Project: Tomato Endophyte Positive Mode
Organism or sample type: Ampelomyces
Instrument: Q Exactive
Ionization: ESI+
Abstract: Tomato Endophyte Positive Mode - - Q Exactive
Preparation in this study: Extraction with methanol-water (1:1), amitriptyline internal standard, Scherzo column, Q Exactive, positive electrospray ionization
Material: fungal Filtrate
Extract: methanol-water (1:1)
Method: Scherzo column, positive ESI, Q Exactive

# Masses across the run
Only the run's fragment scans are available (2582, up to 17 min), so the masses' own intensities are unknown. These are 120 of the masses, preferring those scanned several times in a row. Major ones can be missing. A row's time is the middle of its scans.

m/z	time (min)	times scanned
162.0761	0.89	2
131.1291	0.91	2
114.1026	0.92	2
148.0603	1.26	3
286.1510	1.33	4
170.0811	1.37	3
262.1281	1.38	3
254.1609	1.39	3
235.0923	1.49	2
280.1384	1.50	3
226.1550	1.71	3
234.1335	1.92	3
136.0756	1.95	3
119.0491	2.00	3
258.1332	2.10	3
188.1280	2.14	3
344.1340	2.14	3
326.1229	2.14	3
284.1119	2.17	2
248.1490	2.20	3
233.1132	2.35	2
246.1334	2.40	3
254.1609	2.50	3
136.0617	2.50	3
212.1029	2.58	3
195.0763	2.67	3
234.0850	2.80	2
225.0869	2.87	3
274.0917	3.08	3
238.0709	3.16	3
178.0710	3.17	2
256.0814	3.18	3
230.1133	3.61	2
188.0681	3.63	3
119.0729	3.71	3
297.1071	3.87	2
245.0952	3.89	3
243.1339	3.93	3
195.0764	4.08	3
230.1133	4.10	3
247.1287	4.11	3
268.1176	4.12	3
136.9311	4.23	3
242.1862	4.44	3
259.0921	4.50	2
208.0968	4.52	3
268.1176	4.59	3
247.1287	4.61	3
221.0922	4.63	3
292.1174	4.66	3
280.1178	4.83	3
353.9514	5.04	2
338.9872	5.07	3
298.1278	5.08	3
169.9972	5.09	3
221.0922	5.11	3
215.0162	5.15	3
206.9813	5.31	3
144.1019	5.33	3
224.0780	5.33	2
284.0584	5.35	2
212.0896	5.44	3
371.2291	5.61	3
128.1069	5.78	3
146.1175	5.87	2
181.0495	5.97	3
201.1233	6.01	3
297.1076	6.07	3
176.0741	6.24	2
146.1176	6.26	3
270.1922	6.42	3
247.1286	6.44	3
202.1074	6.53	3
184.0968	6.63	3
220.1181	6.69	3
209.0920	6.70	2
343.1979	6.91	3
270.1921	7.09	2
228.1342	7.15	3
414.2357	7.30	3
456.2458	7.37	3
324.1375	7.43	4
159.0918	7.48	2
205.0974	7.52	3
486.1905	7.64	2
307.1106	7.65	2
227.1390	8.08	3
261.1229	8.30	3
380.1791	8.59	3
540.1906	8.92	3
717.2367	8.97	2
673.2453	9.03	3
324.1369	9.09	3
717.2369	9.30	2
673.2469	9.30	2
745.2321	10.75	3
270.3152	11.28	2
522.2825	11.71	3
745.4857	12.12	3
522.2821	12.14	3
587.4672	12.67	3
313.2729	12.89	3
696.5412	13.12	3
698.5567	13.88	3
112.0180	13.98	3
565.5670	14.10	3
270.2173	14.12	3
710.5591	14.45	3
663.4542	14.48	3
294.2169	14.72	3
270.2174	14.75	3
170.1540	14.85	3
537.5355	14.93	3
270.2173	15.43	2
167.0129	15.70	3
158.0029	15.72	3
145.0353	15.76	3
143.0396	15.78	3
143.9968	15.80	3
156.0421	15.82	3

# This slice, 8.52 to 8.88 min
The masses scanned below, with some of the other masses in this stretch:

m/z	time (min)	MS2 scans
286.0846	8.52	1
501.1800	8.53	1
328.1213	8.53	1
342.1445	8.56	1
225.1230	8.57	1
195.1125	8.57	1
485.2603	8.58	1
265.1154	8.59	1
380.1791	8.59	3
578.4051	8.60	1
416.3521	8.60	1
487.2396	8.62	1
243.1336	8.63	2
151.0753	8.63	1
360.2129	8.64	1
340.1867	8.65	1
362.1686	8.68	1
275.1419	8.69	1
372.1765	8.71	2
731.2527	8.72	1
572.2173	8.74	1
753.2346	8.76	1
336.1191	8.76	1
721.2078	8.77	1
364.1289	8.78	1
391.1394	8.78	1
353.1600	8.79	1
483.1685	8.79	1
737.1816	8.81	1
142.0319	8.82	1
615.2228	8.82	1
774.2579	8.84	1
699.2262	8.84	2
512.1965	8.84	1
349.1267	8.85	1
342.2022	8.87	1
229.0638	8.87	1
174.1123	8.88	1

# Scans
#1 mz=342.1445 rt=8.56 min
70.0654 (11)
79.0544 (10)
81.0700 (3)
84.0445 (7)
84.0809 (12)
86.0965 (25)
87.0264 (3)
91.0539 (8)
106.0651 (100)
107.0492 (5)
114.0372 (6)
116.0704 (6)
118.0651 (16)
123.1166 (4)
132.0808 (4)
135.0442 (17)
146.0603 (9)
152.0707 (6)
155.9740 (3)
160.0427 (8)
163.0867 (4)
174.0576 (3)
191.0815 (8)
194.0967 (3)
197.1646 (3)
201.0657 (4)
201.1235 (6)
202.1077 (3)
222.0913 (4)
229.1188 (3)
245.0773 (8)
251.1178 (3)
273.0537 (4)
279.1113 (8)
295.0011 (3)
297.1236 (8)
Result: Assigned ions: 135.0442 C8H7O2+, 118.0651 C8H8N+, 106.0651 C7H8N+, 86.0965 C5H12N+. Ion formula probably C18H20N3O4+. Confidence 0.62.

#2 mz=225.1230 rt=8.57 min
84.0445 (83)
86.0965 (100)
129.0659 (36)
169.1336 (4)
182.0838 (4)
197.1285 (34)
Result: Fragment formulas: 129.0659 C5H9N2O2+, 86.0965 C5H12N+, 84.0445 C4H6NO+. Composition C11H17N2O3+; not identified further. Confidence 1.00. Class: Carboxylic acids and derivatives.
Possible structures (probability): Pyroglutamylleucine, CC(C)CC(NC(=O)C1CCC(=O)N1)C(=O)O as [M+H-H2O]+ 0.14 | CC(C)CC1NC(=O)C(CCC(=O)O)NC1=O as [M+H-H2O]+ 0.13 | CC(C)CC1NC(=O)C2CC(=O)CN2C1=O as [M+H]+ (in silico) 0.03 | something else 0.70

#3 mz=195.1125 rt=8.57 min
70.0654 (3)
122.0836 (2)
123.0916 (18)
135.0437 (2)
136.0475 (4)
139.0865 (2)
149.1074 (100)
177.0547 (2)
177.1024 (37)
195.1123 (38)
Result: Peaks explained: 177.1024 C10H13N2O+, 149.1074 C9H13N2+, 123.0916 C7H11N2+. Composition C10H15N2O2+; not identified further. Confidence 0.99.
Possible structures for C10H14N2O2 [M+H]+ (probability): 3-ethyl-4-(1H-imidazol-5-ylmethyl)oxolan-2-one, CCC1C(=O)OCC1Cc1cnc[nH]1 0.11 | Laccarin, CC(O)=C1C(O)=NC2C1=NCCC2C 0.07 | 3-(4,5,6,7-tetrahydro-1H-benzimidazol-2-yl)propanoic acid, O=C(O)CCc1nc2c([nH]1)CCCC2 0.04 | something else 0.78

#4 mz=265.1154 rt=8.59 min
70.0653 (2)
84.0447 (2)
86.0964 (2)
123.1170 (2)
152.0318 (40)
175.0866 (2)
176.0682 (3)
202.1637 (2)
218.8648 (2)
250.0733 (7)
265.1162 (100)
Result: Composition C11H18N2NaO4+; not identified further. Another ion of the same compound would help confirm this. Confidence 0.90.

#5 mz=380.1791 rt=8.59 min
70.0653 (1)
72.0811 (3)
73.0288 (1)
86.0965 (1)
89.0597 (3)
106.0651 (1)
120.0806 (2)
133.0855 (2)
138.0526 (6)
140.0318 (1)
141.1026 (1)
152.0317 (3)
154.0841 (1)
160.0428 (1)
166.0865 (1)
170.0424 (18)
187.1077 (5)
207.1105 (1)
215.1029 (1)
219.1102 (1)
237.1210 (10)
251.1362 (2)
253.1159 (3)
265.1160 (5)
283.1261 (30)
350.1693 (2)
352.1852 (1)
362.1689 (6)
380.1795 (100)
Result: Assigned ions: 283.1261 C11H20N2NaO5+, 237.1210 C10H18N2NaO3+, 170.0424 C5H9NNaO4+. C16H27N3NaO6+; most likely C16H27N3O6 as [M+Na]+. No structure assigned. Confidence 0.96. Class: Carboxylic acids and derivatives.

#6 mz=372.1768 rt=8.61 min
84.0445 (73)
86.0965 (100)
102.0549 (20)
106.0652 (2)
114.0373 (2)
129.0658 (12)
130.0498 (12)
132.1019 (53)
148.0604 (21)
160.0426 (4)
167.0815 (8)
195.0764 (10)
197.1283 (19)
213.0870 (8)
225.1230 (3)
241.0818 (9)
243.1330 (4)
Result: Fragments: 148.0604 C5H10NO4+, 132.1019 C6H14NO2+, 86.0965 C5H12N+, 84.0445 C4H6NO+. Composition C16H26N3O7+; not identified further. Confidence 1.00. Class: Carboxylic acids and derivatives.
Possible structures for C16H27N3O8 [M+H-H2O]+ (probability): Glu-Glu-Leu, CC(C)CC(NC(=O)C(CCC(=O)O)NC(=O)C(N)CCC(=O)O)C(=O)O 0.10 | Glu-Glu-Ile, CCC(C)C(NC(=O)C(CCC(=O)O)NC(=O)C(N)CCC(=O)O)C(=O)O 0.04 | something else 0.86

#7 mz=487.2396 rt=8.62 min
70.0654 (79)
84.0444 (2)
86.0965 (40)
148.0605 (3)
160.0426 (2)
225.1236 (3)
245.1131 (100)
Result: Fragment formulas: 245.1131 C10H17N2O5+, 86.0965 C5H12N+, 70.0654 C4H8N+. Composition C21H35N4O9+; not identified further. Confidence 1.00. Class: Polypeptides.

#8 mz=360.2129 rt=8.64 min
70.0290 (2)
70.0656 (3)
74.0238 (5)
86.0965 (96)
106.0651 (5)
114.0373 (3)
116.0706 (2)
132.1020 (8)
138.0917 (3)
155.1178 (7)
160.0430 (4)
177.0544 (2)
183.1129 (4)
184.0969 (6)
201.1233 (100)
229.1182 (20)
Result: Fragment formulas: 229.1182 C10H17N2O4+, 201.1233 C9H17N2O3+, 184.0969 C9H14NO3+, 155.1178 C8H15N2O+, 132.1020 C6H14NO2+, 86.0965 C5H12N+. Tentatively Asp-Ile-Ile, CCC(C)C(NC(=O)C(NC(=O)C(N)CC(=O)O)C(C)CC)C(=O)O or a related isomer (C16H29N3O6, [M+H]+). Confidence 0.51.

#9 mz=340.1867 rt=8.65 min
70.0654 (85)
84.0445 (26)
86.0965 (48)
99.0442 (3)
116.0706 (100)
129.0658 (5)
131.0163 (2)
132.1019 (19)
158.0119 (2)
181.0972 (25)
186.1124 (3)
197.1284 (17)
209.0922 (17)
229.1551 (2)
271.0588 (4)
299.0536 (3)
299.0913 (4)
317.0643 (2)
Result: Tentatively CCC(C)C(NC(=O)C1CCC(=O)N1)C(=O)N1CCCC1C(=O)O or a related isomer (C16H25N3O5, [M+H]+). Confidence 0.50.
Possible structures for C16H25N3O5 [M+H]+ (probability): CCC(C)C(NC(=O)C1CCC(=O)N1)C(=O)N1CCCC1C(=O)O 0.06 | CC(C)CC(NC(=O)C1CCCN1C(=O)C1CCC(=O)N1)C(=O)O (in silico) 0.03 | CCC(C)C(NC(=O)C1CCCN1C(=O)C1CCC(=O)N1)C(=O)O (in silico) 0.03 | something else 0.88

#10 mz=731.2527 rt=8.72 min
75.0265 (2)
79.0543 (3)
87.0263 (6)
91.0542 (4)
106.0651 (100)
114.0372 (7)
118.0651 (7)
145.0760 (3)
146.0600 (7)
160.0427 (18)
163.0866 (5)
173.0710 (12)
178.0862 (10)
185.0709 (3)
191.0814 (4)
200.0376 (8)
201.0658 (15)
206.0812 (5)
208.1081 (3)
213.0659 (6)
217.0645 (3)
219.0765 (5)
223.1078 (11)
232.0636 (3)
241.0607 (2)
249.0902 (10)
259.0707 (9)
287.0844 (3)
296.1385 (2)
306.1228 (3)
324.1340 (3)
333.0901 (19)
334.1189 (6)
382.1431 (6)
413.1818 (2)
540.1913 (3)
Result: Fragment formulas: 173.0710 C10H9N2O+, 160.0427 C6H10NO2S+, 106.0651 C7H8N+. Composition C33H43N6O9S2+; not identified further. Confidence 0.92. Class: Carboxylic acids and derivatives.

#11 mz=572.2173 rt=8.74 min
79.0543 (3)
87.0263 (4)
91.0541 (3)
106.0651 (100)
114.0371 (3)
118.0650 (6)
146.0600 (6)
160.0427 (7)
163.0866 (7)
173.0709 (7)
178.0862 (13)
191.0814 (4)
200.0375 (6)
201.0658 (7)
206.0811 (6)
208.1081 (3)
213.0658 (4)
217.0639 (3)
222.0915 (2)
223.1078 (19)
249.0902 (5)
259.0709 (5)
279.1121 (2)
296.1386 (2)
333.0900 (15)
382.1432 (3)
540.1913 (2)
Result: C27H34N5O7S+; most likely C27H33N5O7S as [M+H]+. No structure assigned. Confidence 0.94.

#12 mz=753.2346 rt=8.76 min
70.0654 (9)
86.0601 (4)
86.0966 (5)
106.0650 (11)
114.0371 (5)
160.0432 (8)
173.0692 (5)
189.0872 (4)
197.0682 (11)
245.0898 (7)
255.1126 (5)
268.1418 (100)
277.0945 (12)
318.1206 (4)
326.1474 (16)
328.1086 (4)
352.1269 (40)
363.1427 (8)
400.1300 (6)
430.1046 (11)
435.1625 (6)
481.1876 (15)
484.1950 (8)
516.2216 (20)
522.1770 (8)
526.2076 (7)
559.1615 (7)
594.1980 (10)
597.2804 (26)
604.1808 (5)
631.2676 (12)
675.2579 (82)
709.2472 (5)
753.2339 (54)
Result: C33H42N6NaO9S2+; most likely C33H42N6O9S2 as [M+Na]+. No structure assigned. Confidence 0.82. Class: Carboxylic acids and derivatives. Another ion of the same compound would help confirm this.

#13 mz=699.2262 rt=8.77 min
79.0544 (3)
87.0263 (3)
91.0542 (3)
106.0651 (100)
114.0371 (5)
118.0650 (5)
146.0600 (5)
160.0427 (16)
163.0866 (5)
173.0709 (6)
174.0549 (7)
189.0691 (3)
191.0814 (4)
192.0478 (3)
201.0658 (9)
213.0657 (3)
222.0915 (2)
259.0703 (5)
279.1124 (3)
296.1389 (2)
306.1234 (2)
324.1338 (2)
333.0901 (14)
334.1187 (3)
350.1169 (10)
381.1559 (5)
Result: Fragments: 160.0427 C6H10NO2S+, 106.0651 C7H8N+. C32H39N6O8S2+; most likely C32H38N6O8S2 as [M+H]+. No structure assigned. Confidence 0.89. Class: Peptidomimetics.
Possible structures (probability): CC1(C)SC(C(NC(=O)C(N)c2ccccc2)C(=O)NC(C(=O)NC2C(=O)N3C2SC(C)(C)C3C(=O)O)c2ccccc2)NC1C(=O)O as [M+H]+ 0.47 | Ampicillin, CC1(C)SC2C(NC(=O)C(N)c3ccccc3)C(=O)N2C1C(=O)O as [2M+H]+ 0.20 | something else 0.33

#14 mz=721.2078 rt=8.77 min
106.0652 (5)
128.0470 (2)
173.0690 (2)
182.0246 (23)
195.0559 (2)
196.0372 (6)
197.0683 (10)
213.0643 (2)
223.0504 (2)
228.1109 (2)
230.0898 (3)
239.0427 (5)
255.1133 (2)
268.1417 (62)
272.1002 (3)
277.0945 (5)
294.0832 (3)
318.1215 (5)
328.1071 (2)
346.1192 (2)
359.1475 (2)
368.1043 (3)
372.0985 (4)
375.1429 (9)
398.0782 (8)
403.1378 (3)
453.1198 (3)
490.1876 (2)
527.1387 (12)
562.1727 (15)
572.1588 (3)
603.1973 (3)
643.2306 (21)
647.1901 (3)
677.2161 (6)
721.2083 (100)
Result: Appears at about the same time as scan 13, and the two masses fit one molecule, C32H38N6O8S2, as [M+H]+ there and [M+Na]+ here. Fragment formulas: 643.2306 C31H36N6NaO6S+, 268.1417 C14H19N3NaO+, 197.0683 C10H10N2NaO+, 196.0372 C10H7NNaO2+. Likely CC1(C)SC(C(NC(=O)C(N)c2ccccc2)C(=O)NC(C(=O)NC2C(=O)N3C2SC(C)(C)C3C(=O)O)c2ccccc2)NC1C(=O)O or a close isomer (C32H38N6O8S2, [M+Na]+). Confidence 0.76. Class: Peptidomimetics.

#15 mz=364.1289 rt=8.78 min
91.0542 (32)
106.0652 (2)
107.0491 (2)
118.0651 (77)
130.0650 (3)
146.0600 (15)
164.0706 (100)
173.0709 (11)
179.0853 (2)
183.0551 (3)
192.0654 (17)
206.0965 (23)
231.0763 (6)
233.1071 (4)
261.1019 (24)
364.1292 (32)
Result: Assigned product ions: 164.0706 C9H10NO2+, 118.0651 C8H8N+. Composition C20H18N3O4+; not identified further. Confidence 0.91.

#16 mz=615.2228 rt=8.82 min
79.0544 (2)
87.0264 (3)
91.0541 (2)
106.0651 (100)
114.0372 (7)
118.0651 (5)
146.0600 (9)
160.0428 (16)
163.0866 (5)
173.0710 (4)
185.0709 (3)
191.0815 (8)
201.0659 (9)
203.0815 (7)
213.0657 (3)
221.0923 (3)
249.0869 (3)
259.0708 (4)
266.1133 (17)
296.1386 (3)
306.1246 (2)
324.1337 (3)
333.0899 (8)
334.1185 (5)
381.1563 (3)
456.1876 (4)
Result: Fragment formulas: 266.1133 C12H16N3O4+, 160.0428 C6H10NO2S+, 106.0651 C7H8N+. C28H35N6O8S+; most likely C28H34N6O8S as [M+H]+. No structure assigned. Confidence 0.98. Class: Polypeptides.
Possible structures for C28H34N6O8S [M+H]+ (probability): CC1(C)SC(C(NC(=O)C(N)c2ccccc2)C(=O)NC(C(=O)NCC(=O)NCC(=O)O)c2ccccc2)NC1C(=O)O (in silico) 0.22 | something else 0.78

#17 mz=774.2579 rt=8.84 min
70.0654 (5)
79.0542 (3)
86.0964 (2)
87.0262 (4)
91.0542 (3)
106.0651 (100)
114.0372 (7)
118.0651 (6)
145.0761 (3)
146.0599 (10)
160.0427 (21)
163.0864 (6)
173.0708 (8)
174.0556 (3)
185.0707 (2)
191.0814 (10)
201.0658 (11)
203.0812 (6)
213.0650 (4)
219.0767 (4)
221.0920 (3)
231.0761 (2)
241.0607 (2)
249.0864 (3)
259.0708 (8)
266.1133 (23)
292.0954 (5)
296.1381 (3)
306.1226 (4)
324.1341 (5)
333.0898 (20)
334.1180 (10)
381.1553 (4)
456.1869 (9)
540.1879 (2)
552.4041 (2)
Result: Assigned product ions: 266.1133 C12H16N3O4+, 191.0814 C10H11N2O2+, 160.0427 C6H10NO2S+, 106.0651 C7H8N+. Ion formula probably C34H44N7O10S2+. Confidence 0.69.
Possible structures for C34H43N7O10S2 [M+H]+ (probability): CC1(C)SC(C(NC(=O)C(N)c2ccccc2)C(=O)NC(C(=O)NC(C(=O)NCC(=O)O)C2NC(C(=O)O)C(C)(C)S2)c2ccccc2)NC1C(=O)O (in silico) 0.05 | CC1(C)SC(C(NC(=O)C(N)c2ccccc2)C(=O)NC(C(=O)NC(C(=O)O)C2NC(C(=O)NCC(=O)O)C(C)(C)S2)c2ccccc2)NC1C(=O)O (in silico) 0.05 | something else 0.90

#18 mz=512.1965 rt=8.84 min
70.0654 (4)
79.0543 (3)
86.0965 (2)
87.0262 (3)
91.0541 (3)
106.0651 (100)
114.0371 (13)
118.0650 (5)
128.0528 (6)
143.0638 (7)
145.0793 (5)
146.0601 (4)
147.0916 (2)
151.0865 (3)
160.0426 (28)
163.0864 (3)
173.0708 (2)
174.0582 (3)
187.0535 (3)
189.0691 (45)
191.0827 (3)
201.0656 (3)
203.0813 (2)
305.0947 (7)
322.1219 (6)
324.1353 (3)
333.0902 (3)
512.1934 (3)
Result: C25H30N5O5S+; most likely C25H29N5O5S as [M+H]+. No structure assigned. Confidence 0.92.

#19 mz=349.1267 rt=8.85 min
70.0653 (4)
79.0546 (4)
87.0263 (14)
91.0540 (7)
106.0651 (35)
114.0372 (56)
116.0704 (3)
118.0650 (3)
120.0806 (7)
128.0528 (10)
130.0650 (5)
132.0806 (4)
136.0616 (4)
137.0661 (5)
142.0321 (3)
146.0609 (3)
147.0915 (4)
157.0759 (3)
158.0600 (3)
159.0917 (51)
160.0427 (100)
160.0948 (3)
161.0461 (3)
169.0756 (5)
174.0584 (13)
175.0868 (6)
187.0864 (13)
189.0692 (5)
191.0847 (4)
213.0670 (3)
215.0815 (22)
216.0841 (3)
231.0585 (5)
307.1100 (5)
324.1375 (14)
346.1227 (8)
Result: Ion formula probably C16H22NaO7+. This scan alone may not settle the call. Some main peaks are unassigned, so the spectrum may be mixed.

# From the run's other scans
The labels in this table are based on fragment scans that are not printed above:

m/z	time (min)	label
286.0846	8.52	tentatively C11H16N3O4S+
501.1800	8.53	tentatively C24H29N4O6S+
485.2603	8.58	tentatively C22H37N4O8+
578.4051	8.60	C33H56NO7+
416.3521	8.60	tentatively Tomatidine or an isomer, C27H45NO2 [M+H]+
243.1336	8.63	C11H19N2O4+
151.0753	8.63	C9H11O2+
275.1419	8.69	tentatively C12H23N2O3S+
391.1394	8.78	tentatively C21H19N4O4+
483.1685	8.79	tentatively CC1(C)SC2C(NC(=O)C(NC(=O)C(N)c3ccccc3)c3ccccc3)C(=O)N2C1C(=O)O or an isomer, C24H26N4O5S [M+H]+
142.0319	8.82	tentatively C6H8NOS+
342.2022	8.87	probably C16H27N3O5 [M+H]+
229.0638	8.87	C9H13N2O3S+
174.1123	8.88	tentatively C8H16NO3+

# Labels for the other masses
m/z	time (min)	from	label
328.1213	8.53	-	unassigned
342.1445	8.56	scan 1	tentatively C18H20N3O4+
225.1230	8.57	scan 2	C11H17N2O3+
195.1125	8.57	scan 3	C10H15N2O2+
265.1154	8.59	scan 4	probably C11H18N2NaO4+
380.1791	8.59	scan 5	probably C16H27N3O6 [M+Na]+
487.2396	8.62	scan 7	C21H35N4O9+
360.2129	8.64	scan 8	tentatively Asp-Ile-Ile or an isomer, C16H29N3O6 [M+H]+
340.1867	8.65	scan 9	tentatively CCC(C)C(NC(=O)C1CCC(=O)N1)C(=O)N1CCCC1C(=O)O or an isomer, C16H25N3O5 [M+H]+
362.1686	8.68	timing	probably [M+Na]+ of the molecule that gives 340.1867 (tentatively CCC(C)C(NC(=O)C1CCC(=O)N1)C(=O)N1CCCC1C(=O)O or an isomer)
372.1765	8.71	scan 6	C16H26N3O7+
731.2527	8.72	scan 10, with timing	probably [M+H]+ of the molecule that gives 753.2346 (C33H42N6O9S2)
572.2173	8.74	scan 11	probably C27H33N5O7S [M+H]+
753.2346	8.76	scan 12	probably C33H42N6O9S2 [M+Na]+
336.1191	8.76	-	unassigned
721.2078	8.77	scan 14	likely CC1(C)SC(C(NC(=O)C(N)c2ccccc2)C(=O)NC(C(=O)NC2C(=O)N3C2SC(C)(C)C3C(=O)O)c2ccccc2)NC1C(=O)O or an isomer, C32H38N6O8S2 [M+Na]+
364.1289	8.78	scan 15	C20H18N3O4+
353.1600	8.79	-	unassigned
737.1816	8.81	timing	probably [M+K]+ of the molecule that gives 721.2078 (C32H38N6O8S2)
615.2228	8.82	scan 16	probably C28H34N6O8S [M+H]+
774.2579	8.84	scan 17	tentatively C34H44N7O10S2+
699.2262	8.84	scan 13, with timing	probably [M+H]+ of the molecule that gives 721.2078 (C32H38N6O8S2)
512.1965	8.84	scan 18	probably C25H29N5O5S [M+H]+
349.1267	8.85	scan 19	tentatively C16H22NaO7+ (the spectrum may be mixed)

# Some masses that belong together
- At 8.65 min, 2 masses probably come from one molecule, tentatively CCC(C)C(NC(=O)C1CCC(=O)N1)C(=O)N1CCCC1C(=O)O or an isomer (C16H25N3O5): 340.1867 [M+H]+ and 362.1686 [M+Na]+.
- At 8.76 min, 2 masses probably come from one molecule, C33H42N6O9S2: 753.2346 [M+Na]+ and 731.2527 [M+H]+.
- At 8.77 min, 3 masses probably come from one molecule, likely CC1(C)SC(C(NC(=O)C(N)c2ccccc2)C(=O)NC(C(=O)NC2C(=O)N3C2SC(C)(C)C3C(=O)O)c2ccccc2)NC1C(=O)O or an isomer (C32H38N6O8S2): 721.2078 [M+Na]+, 699.2262 [M+H]+ and 737.1816 [M+K]+.